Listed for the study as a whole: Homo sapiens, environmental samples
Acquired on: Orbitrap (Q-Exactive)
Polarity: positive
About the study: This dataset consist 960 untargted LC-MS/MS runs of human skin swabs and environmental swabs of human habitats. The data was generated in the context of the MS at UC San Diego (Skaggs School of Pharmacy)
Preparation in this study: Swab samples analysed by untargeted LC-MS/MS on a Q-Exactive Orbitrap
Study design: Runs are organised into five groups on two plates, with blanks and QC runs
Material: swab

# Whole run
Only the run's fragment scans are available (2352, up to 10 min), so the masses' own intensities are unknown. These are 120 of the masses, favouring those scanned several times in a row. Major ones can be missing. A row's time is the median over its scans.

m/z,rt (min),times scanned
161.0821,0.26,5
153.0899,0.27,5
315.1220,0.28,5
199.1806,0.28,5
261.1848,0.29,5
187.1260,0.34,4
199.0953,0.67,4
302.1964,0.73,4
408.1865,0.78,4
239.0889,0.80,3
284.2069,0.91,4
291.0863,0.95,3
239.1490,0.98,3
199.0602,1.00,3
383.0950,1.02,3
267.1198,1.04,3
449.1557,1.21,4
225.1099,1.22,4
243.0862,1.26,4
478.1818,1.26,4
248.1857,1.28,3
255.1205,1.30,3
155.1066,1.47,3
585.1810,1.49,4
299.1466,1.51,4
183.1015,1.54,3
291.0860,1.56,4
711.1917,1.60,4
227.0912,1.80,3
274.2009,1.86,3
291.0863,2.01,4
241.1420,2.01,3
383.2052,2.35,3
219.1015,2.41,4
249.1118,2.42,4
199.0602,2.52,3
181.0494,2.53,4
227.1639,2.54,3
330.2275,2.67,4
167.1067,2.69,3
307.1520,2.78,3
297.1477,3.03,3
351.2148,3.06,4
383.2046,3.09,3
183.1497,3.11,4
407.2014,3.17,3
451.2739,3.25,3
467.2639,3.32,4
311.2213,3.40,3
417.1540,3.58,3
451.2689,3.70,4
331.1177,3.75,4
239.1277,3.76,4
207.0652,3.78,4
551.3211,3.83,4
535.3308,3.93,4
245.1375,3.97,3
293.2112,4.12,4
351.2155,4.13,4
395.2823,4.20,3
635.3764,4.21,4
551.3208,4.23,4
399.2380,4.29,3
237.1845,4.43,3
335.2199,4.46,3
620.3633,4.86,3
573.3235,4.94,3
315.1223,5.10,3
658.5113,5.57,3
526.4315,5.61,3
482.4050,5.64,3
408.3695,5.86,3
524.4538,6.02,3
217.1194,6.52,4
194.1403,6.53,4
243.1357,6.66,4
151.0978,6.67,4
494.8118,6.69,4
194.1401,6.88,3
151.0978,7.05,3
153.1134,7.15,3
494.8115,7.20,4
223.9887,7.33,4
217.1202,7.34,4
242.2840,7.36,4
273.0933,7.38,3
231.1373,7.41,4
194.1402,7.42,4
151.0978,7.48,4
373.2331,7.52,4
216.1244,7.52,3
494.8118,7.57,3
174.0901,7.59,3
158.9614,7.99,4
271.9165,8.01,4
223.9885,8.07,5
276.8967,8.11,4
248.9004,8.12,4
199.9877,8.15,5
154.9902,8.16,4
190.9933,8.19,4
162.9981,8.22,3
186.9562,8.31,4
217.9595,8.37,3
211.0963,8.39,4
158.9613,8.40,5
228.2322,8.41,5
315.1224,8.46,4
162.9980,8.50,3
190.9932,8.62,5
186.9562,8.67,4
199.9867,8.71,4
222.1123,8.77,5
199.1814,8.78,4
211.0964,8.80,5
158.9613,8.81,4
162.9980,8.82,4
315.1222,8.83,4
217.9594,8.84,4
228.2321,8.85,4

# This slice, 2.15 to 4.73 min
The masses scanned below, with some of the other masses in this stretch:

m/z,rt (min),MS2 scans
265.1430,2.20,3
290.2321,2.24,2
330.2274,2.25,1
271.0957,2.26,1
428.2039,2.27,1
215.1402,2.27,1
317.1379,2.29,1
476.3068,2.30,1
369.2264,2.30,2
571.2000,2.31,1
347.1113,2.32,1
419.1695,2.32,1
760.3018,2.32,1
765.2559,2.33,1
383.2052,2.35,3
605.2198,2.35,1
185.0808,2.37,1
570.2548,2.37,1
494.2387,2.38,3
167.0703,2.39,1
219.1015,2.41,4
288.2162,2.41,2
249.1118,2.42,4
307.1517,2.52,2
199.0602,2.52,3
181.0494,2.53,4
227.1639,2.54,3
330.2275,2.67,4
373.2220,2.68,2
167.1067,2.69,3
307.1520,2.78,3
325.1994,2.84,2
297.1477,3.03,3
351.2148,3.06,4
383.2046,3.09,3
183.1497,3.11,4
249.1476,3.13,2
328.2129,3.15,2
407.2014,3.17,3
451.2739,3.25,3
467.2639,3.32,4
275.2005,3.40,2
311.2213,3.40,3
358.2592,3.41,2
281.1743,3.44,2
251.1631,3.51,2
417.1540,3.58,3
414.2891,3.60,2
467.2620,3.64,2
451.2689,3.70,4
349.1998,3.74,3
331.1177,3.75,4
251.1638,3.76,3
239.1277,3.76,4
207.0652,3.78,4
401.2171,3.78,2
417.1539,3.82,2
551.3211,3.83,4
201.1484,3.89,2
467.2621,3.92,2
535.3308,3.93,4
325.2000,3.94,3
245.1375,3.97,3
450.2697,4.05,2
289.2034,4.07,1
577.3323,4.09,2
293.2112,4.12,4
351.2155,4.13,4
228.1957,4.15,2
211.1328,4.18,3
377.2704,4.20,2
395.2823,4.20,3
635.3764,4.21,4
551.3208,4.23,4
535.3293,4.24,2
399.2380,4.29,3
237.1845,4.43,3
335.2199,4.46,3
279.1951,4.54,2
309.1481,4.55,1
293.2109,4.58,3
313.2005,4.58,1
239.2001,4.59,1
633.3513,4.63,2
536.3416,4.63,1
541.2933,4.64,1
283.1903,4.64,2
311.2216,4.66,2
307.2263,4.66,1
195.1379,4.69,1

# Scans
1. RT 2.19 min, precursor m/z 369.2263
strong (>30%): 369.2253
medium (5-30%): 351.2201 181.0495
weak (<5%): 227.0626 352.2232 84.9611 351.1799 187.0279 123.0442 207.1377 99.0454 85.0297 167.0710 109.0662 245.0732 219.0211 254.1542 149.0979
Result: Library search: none. No confident formula. Fragments with one fitting formula: 167.0710 C9H11O3+, 123.0442 C7H7O2+.

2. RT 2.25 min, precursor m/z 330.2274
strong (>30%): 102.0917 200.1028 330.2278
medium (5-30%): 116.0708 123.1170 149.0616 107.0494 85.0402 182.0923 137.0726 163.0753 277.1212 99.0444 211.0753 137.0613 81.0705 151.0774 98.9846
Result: Likely formula C17H31NO5 ([M+H]+, ion C17H32NO5+). Likely class: Fatty Acyls. A better scan would help confirm this.
Structure candidates for C17H31NO5 [M+H]+, most likely first: CCOC(=O)CCC(=O)OC1CC(C)(C)N(CCO)C(C)(C)C1 (in silico), p=0.16; CCOC(=O)CCC(=O)OC(C)N1C(C)(C)CC(O)CC1(C)C, p=0.03; not listed, p=0.81
Assigned peaks: 81.0705 C6H9+; 99.0444 C5H7O2+; 102.0917 C5H12NO+; 107.0494 C7H7O+; 116.0708 C5H10NO2+; 123.1170 C9H15+; 163.0753 C10H11O2+; 330.2278 precursor

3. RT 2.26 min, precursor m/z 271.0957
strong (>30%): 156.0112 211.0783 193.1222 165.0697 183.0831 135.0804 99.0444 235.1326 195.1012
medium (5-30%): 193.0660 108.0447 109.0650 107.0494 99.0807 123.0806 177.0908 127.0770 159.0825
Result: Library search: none. No confident formula. Fragments with one fitting formula: 109.0650 C7H9O+, 108.0447 C6H6NO+, 107.0494 C7H7O+, 99.0807 C6H11O+, 99.0444 C5H7O2+.

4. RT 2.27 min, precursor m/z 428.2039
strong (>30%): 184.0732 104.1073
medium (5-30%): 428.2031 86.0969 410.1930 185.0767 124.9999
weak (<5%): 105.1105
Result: Likely the lipid LPC 9:1;O2 (C17H34NO9P, [M+H]+).
Assigned peaks: 86.0969 C5H12N+; 104.1073 C5H14NO+; 124.9999 C2H6O4P+; 184.0732 C5H15NO4P+; 428.2031 precursor

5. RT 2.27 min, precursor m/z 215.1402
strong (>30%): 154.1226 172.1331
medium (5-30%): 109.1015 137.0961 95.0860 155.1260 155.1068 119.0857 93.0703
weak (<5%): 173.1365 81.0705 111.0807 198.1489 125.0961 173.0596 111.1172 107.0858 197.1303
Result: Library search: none. No confident formula. Fragments with one fitting formula: 155.1068 C9H15O2+, 154.1226 C9H16NO+, 137.0961 C9H13O+, 119.0857 C9H11+, 109.1015 C8H13+, 95.0860 C7H11+, 93.0703 C7H9+.

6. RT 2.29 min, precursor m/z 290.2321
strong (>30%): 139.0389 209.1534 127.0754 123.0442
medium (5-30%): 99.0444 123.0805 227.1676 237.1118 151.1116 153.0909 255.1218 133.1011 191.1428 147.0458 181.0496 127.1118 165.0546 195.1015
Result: Best ion formula, uncertain: C15H32NO4+. A better scan would help confirm this.
Assigned peaks: 99.0444 C5H7O2+; 123.0442 C7H7O2+; 127.0754 C7H11O2+; 127.1118 C8H15O+; 133.1011 C10H13+; 151.1116 C10H15O+; 153.0909 C9H13O2+; 191.1428 C13H19O+; 209.1534 C13H21O2+

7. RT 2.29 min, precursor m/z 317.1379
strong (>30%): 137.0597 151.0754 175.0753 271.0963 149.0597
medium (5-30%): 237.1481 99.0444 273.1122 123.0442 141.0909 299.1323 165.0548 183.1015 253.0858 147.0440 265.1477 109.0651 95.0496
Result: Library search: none. No confident formula. Losses from the precursor: C2H6O to 271.0963. Fragments with one fitting formula: 141.0909 C8H13O2+, 123.0442 C7H7O2+, 109.0651 C7H9O+, 99.0444 C5H7O2+, 95.0496 C6H7O+.

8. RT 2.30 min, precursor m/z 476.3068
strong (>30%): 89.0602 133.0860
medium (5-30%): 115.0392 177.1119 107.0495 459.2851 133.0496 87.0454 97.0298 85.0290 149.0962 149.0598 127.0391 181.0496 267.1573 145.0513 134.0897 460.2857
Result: [M+NH4]+ of C20H42O11, probably decaethylene glycol, OCCOCCOCCOCCOCCOCCOCCOCCOCCOCCO. Likely class: Organooxygen compounds.
Structure candidates for C20H42O11 [M+NH4]+, most likely first: decaethylene glycol, OCCOCCOCCOCCOCCOCCOCCOCCOCCOCCO, p=0.83; COC(COCCOCCOCCOCCOCCOCCOCCOCCO)OC, p=0.05; CCOC(O)COCCOCCOCCOCCOCCOCCOCCOCCO, p=0.03; not listed, p=0.09
Assigned peaks: 85.0290 C4H5O2+; 89.0602 C4H9O2+ (piece *CCOCCO); 107.0495 C7H7O+; 115.0392 C5H7O3+; 127.0391 C6H7O3+; 133.0496 C5H9O4+; 133.0860 C6H13O3+ (piece *CCOCCOCCO); 149.0598 C9H9O2+; 149.0962 C10H13O+; 177.1119 C8H17O4+ (piece *CCOCCOCCOCCO); 181.0496 C9H9O4+

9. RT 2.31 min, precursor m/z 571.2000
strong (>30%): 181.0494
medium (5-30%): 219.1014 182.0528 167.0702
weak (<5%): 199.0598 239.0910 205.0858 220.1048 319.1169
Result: Likely formula C26H34O14 ([M+H]+, ion C26H35O14+).
Assigned peaks: 167.0702 C9H11O3+; 181.0494 C9H9O4+; 219.1014 C13H15O3+

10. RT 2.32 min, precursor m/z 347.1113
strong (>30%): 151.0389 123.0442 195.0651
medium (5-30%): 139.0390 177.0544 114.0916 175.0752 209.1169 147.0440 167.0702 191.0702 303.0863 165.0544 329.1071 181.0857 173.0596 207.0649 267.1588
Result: Likely formula C18H18O7 ([M+H]+, ion C18H19O7+).
Assigned peaks: 123.0442 C7H7O2+; 139.0390 C7H7O3+; 147.0440 C9H7O2+; 151.0389 C8H7O3+; 165.0544 C9H9O3+; 167.0702 C9H11O3+; 173.0596 C11H9O2+; 175.0752 C11H11O2+; 177.0544 C10H9O3+; 181.0857 C10H13O3+; 191.0702 C11H11O3+; 195.0651 C10H11O4+; 207.0649 C11H11O4+; 303.0863 C16H15O6+

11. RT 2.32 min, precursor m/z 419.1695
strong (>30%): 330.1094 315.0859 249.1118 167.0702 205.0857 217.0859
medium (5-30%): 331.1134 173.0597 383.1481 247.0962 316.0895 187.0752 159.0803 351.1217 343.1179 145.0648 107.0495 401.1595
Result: Likely syringaresinol, COc1cc(C2OCC3C(c4cc(OC)c(O)c(OC)c4)OCC23)cc(OC)c1O or a close isomer (C22H26O8, [M+H]+).
Structure candidates for C22H26O8 [M+H]+, most likely first: syringaresinol, COc1cc(C2OCC3C(c4cc(OC)c(O)c(OC)c4)OCC23)cc(OC)c1O, p=0.43; not listed, p=0.57
Assigned peaks: 107.0495 C7H7O+; 145.0648 C10H9O+; 159.0803 C11H11O+; 167.0702 C9H11O3+; 173.0597 C11H9O2+; 187.0752 C12H11O2+; 205.0857 C12H13O3+; 217.0859 C13H13O3+; 247.0962 C14H15O4+; 249.1118 C14H17O4+; 315.0859 C17H15O6+; 330.1094 C18H18O6+•; 343.1179 C19H19O6+; 401.1595 C22H25O7+

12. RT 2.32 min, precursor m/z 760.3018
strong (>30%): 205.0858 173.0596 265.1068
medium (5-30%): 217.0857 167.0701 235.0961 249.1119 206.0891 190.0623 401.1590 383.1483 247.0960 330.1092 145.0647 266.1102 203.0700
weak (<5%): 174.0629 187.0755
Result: Level 2: Eleutheroside E | C34H46O18 | [M+NH4]+ | C1(Oc2c(OC)cc(C3OCC4C(c5cc(OC)c(OC6OC(CO)C(O)C(O)C6O)c(OC)c5)OCC34)cc2OC)OC(CO)C(O)C(O)C1O A positional isomer or stereoisomer could give the same spectrum. Belongs to Lignans, neolignans and related compounds / Lignan glycosides.
Assigned peaks: 145.0647 C10H9O+; 167.0701 C9H11O3+; 173.0596 C11H9O2+; 187.0755 C12H11O2+; 190.0623 C11H10O3+•; 203.0700 C12H11O3+; 205.0858 C12H13O3+; 217.0857 C13H13O3+; 235.0961 C13H15O4+; 247.0960 C14H15O4+; 265.1068 C14H17O5+; 383.1483 C22H23O6+; 401.1590 C22H25O7+

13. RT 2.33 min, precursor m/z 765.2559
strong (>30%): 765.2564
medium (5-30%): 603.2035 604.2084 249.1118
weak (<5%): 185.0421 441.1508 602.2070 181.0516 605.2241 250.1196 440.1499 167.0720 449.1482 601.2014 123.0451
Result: Comes out with scan 12, and together they fit one molecule, C34H46O18, as [M+NH4]+ there and [M+Na]+ here. Likely Eleutheroside E, COc1cc(C2OCC3C(c4cc(OC)c(OC5OC(CO)C(O)C(O)C5O)c(OC)c4)OCC23)cc(OC)c1OC1OC(CO)C(O)C(O)C1O or a close isomer (C34H46O18, [M+Na]+).

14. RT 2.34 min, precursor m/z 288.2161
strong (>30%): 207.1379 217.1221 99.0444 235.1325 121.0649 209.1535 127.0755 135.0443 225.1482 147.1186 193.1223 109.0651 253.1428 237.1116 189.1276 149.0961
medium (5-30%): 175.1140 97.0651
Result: The ion is C15H30NO4+. A better scan would help confirm this.
Assigned peaks: 97.0651 C6H9O+; 99.0444 C5H7O2+; 109.0651 C7H9O+; 121.0649 C8H9O+; 127.0755 C7H11O2+; 135.0443 C8H7O2+; 149.0961 C10H13O+; 189.1276 C13H17O+; 193.1223 C12H17O2+; 207.1379 C13H19O2+; 209.1535 C13H21O2+; 225.1482 C13H21O3+

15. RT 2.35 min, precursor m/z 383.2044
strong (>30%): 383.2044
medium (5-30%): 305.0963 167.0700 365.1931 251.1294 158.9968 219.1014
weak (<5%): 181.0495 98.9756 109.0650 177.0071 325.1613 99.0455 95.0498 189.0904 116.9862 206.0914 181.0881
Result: Best ion formula, uncertain: C18H32NaO7+. A better scan would help confirm this.

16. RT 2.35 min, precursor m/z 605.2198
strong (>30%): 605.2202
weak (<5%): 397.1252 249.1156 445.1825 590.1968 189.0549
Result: Likely Lyoniresinol 9'-glucoside, COc1cc(C2c3c(cc(OC)c(O)c3OC)CC(CO)C2COC2OC(CO)C(O)C(O)C2O)cc(OC)c1O or a close isomer (C28H38O13, [M+Na]+). Likely class: Lignan glycosides.
Assigned peaks: 189.0549 C11H9O3+; 397.1252 C20H22NaO7+; 590.1968 C27H35NaO13+•; 605.2202 precursor

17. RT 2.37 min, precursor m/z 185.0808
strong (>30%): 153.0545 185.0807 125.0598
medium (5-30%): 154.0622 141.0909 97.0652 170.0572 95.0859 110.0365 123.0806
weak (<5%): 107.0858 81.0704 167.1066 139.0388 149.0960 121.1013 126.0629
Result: [M+H]+ of C9H12O4; best candidate, uncertain: 3,4,5-Trimethoxyphenol, COc1cc(O)cc(OC)c1OC. Likely class: Phenols.
Structure candidates for C9H12O4 [M+H]+, most likely first: 3,4,5-Trimethoxyphenol, COc1cc(O)cc(OC)c1OC, p=0.51; 2,3,5-trimethoxyphenol, COc1cc(O)c(OC)c(OC)c1, p=0.06; 2,4,5-trimethoxyphenol, COc1cc(OC)c(OC)cc1O, p=0.06; 2,4,6-Trimethoxyphenol, COc1cc(OC)c(O)c(OC)c1, p=0.05; not listed, p=0.32
Assigned peaks: 81.0704 C6H9+; 95.0859 C7H11+; 97.0652 C6H9O+; 107.0858 C8H11+; 125.0598 C7H9O2+; 141.0909 C8H13O2+; 153.0545 C8H9O3+; 154.0622 C8H10O3+•; 185.0807 precursor

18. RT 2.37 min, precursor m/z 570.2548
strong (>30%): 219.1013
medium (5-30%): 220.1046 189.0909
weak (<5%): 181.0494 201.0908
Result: [M+NH4]+ of C27H36O12; a weak lead is 5'-Methoxyisolariciresinol 3alpha-O-beta-glucopyranoside, COc1cc2c(cc1O)C(c1cc(OC)c(O)c(OC)c1)C(COC1OC(CO)C(O)C(O)C1O)C(CO)C2 or something close to it. Likely class: Lignan glycosides.
Structure candidates for C27H36O12 [M+NH4]+, most likely first: 5'-Methoxyisolariciresinol 3alpha-O-beta-glucopyranoside, COc1cc2c(cc1O)C(c1cc(OC)c(O)c(OC)c1)C(COC1OC(CO)C(O)C(O)C1O)C(CO)C2, p=0.18; Lyoniside, COc1cc(C2c3c(cc(OC)c(O)c3OC)CC(CO)C2COC2OCC(O)C(O)C2O)cc(OC)c1O, p=0.13; not listed, p=0.69
Assigned peaks: 181.0494 C9H9O4+; 189.0909 C12H13O2+; 219.1013 C13H15O3+

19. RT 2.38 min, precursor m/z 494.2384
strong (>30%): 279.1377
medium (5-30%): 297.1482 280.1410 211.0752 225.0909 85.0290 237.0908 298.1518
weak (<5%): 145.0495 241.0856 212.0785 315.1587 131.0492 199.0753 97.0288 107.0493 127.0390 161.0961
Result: Likely formula C25H32O9 ([M+NH4]+, ion C25H36NO9+).

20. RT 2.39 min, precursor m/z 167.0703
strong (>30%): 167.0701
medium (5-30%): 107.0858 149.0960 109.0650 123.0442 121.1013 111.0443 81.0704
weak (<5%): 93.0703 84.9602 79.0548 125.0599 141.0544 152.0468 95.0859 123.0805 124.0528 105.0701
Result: Likely formula C9H10O3 ([M+H]+, ion C9H11O3+).
Assigned peaks: 79.0548 C6H7+; 81.0704 C6H9+; 93.0703 C7H9+; 95.0859 C7H11+; 105.0701 C8H9+; 109.0650 C7H9O+; 111.0443 C6H7O2+; 123.0442 C7H7O2+; 124.0528 C7H8O2+•; 125.0599 C7H9O2+; 141.0544 C7H9O3+; 152.0468 C8H8O3+•; 167.0701 precursor

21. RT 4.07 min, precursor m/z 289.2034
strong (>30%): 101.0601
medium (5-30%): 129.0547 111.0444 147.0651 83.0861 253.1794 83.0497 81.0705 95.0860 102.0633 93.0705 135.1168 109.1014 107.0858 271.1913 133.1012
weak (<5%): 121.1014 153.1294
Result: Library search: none. No confident formula. Fragments with one fitting formula: 109.1014 C8H13+, 95.0860 C7H11+, 83.0861 C6H11+, 83.0497 C5H7O+, 81.0705 C6H9+.

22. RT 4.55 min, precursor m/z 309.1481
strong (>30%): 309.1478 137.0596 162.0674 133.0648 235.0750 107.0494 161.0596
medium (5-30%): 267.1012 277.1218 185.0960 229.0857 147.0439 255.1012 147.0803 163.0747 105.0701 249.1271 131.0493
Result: The ion is C20H21O3+.
Assigned peaks: 105.0701 C8H9+; 107.0494 C7H7O+; 131.0493 C9H7O+; 133.0648 C9H9O+; 137.0596 C8H9O2+; 147.0439 C9H7O2+; 147.0803 C10H11O+; 161.0596 C10H9O2+; 162.0674 C10H10O2+•; 163.0747 C10H11O2+; 185.0960 C13H13O+; 229.0857 C14H13O3+; 235.0750 C16H11O2+; 249.1271 C18H17O+; 255.1012 C16H15O3+; 267.1012 C17H15O3+; 277.1218 C19H17O2+; 309.1478 precursor

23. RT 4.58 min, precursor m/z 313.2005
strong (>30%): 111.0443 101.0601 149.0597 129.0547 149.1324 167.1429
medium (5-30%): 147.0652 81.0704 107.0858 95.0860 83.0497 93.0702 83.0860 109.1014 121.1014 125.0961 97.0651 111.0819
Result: The ion is C17H29O5+.
Assigned peaks: 81.0704 C6H9+; 83.0497 C5H7O+; 83.0860 C6H11+; 93.0702 C7H9+; 95.0860 C7H11+; 97.0651 C6H9O+; 101.0601 C5H9O2+; 107.0858 C8H11+; 109.1014 C8H13+; 111.0443 C6H7O2+; 129.0547 C6H9O3+; 147.0652 C6H11O4+; 149.0597 C9H9O2+; 149.1324 C11H17+; 167.1429 C11H19O+

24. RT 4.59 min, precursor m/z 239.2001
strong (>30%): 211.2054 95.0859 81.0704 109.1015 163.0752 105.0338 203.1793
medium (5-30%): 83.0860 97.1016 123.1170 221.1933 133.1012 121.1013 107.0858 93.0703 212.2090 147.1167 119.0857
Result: The ion is C15H27O2+.
Assigned peaks: 81.0704 C6H9+; 83.0860 C6H11+; 93.0703 C7H9+; 95.0859 C7H11+; 97.1016 C7H13+; 107.0858 C8H11+; 109.1015 C8H13+; 119.0857 C9H11+; 123.1170 C9H15+; 203.1793 C15H23+; 211.2054 C14H27O+

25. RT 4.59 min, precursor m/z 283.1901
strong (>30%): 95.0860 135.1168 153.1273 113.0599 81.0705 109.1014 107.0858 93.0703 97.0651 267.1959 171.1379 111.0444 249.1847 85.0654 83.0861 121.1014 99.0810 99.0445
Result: The ion is C16H27O4+.
Assigned peaks: 81.0705 C6H9+; 83.0861 C6H11+; 85.0654 C5H9O+; 93.0703 C7H9+; 95.0860 C7H11+; 97.0651 C6H9O+; 99.0445 C5H7O2+; 99.0810 C6H11O+; 107.0858 C8H11+; 109.1014 C8H13+; 111.0444 C6H7O2+; 113.0599 C6H9O2+; 135.1168 C10H15+; 153.1273 C10H17O+; 171.1379 C10H19O2+

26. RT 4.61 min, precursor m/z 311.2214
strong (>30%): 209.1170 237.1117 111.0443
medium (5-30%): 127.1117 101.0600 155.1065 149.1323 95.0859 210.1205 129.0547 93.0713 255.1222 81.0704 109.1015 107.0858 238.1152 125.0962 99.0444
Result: The ion is C18H31O4+.
Assigned peaks: 81.0704 C6H9+; 95.0859 C7H11+; 99.0444 C5H7O2+; 101.0600 C5H9O2+; 107.0858 C8H11+; 109.1015 C8H13+; 111.0443 C6H7O2+; 127.1117 C8H15O+; 129.0547 C6H9O3+; 149.1323 C11H17+; 155.1065 C9H15O2+; 209.1170 C12H17O3+

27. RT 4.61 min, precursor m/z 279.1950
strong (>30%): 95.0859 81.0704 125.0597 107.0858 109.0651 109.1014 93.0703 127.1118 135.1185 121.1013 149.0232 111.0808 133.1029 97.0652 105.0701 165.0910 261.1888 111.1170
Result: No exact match. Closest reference: b-Caryophyllene oxide, C=C1CCC2OC2(C)CCC2C1CC2(C)C ([M+H]+ 221.1900), shifted by +58.0055 (+C2H2O2). That gives C17H26O3 ([M+H]+). Treat the relationship as a lead only.
Assigned peaks: 81.0704 C6H9+; 93.0703 C7H9+; 95.0859 C7H11+; 97.0652 C6H9O+; 105.0701 C8H9+; 107.0858 C8H11+; 109.0651 C7H9O+; 109.1014 C8H13+; 111.0808 C7H11O+; 111.1170 C8H15+; 125.0597 C7H9O2+; 165.0910 C10H13O2+

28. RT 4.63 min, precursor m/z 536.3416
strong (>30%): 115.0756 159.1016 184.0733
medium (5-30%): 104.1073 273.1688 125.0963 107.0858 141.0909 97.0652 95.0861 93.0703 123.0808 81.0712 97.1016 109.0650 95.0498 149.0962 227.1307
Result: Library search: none. No confident formula. Fragments with one fitting formula: 159.1016 C8H15O3+, 149.0962 C10H13O+, 141.0909 C8H13O2+, 115.0756 C6H11O2+, 109.0650 C7H9O+, 107.0858 C8H11+, 104.1073 C5H14NO+, 97.1016 C7H13+, 97.0652 C6H9O+, 95.0861 C7H11+, 95.0498 C6H7O+, 93.0703 C7H9+. Often a marker: 104.1073 (choline); isomers are possible.

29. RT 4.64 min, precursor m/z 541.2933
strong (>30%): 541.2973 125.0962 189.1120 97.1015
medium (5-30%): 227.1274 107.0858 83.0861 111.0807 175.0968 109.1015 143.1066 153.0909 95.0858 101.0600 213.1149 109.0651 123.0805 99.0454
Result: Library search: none. Candidate ion formulas, none certain: C27H45N2O7S+ 0.23; C35H41O5+ 0.12. Fragments with one fitting formula: 143.1066 C8H15O2+, 111.0807 C7H11O+, 109.1015 C8H13+, 109.0651 C7H9O+, 107.0858 C8H11+, 101.0600 C5H9O2+, 97.1015 C7H13+, 95.0858 C7H11+, 83.0861 C6H11+.

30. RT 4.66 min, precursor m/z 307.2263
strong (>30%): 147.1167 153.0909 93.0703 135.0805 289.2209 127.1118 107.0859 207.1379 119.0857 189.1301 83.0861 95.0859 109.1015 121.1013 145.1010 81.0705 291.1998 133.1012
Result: Likely formula C19H30O3 ([M+H]+, ion C19H31O3+).
Assigned peaks: 81.0705 C6H9+; 83.0861 C6H11+; 93.0703 C7H9+; 95.0859 C7H11+; 107.0859 C8H11+; 109.1015 C8H13+; 119.0857 C9H11+; 127.1118 C8H15O+; 133.1012 C10H13+; 145.1010 C11H13+; 147.1167 C11H15+; 153.0909 C9H13O2+; 207.1379 C13H19O2+

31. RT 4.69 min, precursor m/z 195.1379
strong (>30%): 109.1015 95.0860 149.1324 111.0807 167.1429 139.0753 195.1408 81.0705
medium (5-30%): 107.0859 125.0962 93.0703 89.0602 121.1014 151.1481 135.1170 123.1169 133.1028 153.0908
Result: The ion is C12H19O2+.
Assigned peaks: 81.0705 C6H9+; 93.0703 C7H9+; 95.0860 C7H11+; 107.0859 C8H11+; 109.1015 C8H13+; 111.0807 C7H11O+; 123.1169 C9H15+; 135.1170 C10H15+; 139.0753 C8H11O2+; 149.1324 C11H17+; 151.1481 C11H19+; 153.0908 C9H13O2+; 167.1429 C11H19O+

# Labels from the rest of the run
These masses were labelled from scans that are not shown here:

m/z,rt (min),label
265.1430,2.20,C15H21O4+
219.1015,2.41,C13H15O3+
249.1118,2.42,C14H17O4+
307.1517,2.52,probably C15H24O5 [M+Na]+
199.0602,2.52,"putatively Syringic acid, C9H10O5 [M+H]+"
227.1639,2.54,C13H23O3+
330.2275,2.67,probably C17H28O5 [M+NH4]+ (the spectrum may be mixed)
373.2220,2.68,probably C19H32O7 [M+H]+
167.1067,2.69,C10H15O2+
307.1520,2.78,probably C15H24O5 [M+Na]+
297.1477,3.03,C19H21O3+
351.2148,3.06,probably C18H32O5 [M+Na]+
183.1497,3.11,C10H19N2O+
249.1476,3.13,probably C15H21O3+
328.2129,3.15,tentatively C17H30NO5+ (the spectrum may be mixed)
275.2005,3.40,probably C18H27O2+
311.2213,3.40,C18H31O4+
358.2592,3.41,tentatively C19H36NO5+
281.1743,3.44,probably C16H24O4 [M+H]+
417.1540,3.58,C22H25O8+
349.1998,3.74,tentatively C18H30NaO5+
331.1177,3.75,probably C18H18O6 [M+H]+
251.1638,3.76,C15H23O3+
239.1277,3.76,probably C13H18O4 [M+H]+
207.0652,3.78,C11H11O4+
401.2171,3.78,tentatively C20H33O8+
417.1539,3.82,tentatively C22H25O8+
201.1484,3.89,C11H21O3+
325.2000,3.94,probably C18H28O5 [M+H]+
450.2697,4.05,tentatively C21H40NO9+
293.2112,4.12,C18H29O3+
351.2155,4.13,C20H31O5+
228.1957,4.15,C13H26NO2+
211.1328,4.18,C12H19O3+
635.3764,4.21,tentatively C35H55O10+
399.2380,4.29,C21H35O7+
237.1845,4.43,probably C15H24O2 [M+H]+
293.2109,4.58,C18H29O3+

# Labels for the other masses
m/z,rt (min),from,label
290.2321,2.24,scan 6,tentatively C15H32NO4+
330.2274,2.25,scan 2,probably C17H31NO5 [M+H]+
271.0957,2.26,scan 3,no label
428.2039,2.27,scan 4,"likely LPC 9:1;O2, C17H34NO9P [M+H]+"
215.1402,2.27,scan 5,no label
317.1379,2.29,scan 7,no label
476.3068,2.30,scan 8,"likely decaethylene glycol, C20H42O11 [M+NH4]+, usually a lab contaminant"
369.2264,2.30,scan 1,no label
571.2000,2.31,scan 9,probably C26H34O14 [M+H]+
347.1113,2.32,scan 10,probably C18H18O7 [M+H]+
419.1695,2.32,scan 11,"likely syringaresinol or an isomer, C22H26O8 [M+H]+"
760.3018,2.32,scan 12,"putatively Eleutheroside E or an isomer, C34H46O18 [M+NH4]+"
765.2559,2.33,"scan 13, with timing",probably [M+Na]+ of the molecule that gives 760.3018 (putatively Eleutheroside E or an isomer)
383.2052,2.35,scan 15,tentatively C18H32NaO7+
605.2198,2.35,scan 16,"likely Lyoniresinol 9'-glucoside or an isomer, C28H38O13 [M+Na]+"
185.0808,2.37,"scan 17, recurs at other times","tentatively 3,4,5-Trimethoxyphenol, C9H12O4 [M+H]+ (perhaps background, or a peak's tail)"
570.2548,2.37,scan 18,"tentatively 5'-Methoxyisolariciresinol 3alpha-O-beta-glucopyranoside or an isomer, C27H36O12 [M+NH4]+"
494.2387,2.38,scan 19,probably C25H32O9 [M+NH4]+
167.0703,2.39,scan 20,probably C9H10O3 [M+H]+
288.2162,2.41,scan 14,probably C15H30NO4+
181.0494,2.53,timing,probably [M+H-H2O]+ of the molecule that gives 199.0602 (putatively Syringic acid)
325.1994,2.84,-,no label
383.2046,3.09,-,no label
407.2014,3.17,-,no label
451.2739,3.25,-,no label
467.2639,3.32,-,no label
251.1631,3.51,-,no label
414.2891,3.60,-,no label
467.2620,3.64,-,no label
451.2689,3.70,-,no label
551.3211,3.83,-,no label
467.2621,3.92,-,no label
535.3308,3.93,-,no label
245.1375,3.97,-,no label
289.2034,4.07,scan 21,no label
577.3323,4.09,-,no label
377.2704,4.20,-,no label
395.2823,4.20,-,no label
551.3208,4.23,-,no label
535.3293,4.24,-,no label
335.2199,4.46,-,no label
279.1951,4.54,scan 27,probably C17H26O3 [M+H]+
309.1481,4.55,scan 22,C20H21O3+
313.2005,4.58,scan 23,C17H29O5+
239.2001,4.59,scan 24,C15H27O2+
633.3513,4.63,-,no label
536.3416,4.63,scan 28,no label
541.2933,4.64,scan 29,no label
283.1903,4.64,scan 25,C16H27O4+
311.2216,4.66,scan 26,C18H31O4+
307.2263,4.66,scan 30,probably C19H30O3 [M+H]+
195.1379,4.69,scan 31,C12H19O2+

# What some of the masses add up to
- At 2.32 min, 2 masses probably come from one molecule, putatively Eleutheroside E or an isomer (C34H46O18): 760.3018 [M+NH4]+ and 765.2559 [M+Na]+.
- At 2.52 min, 2 masses probably come from one molecule, putatively Syringic acid (C9H10O5): 199.0602 [M+H]+ and 181.0494 [M+H-H2O]+.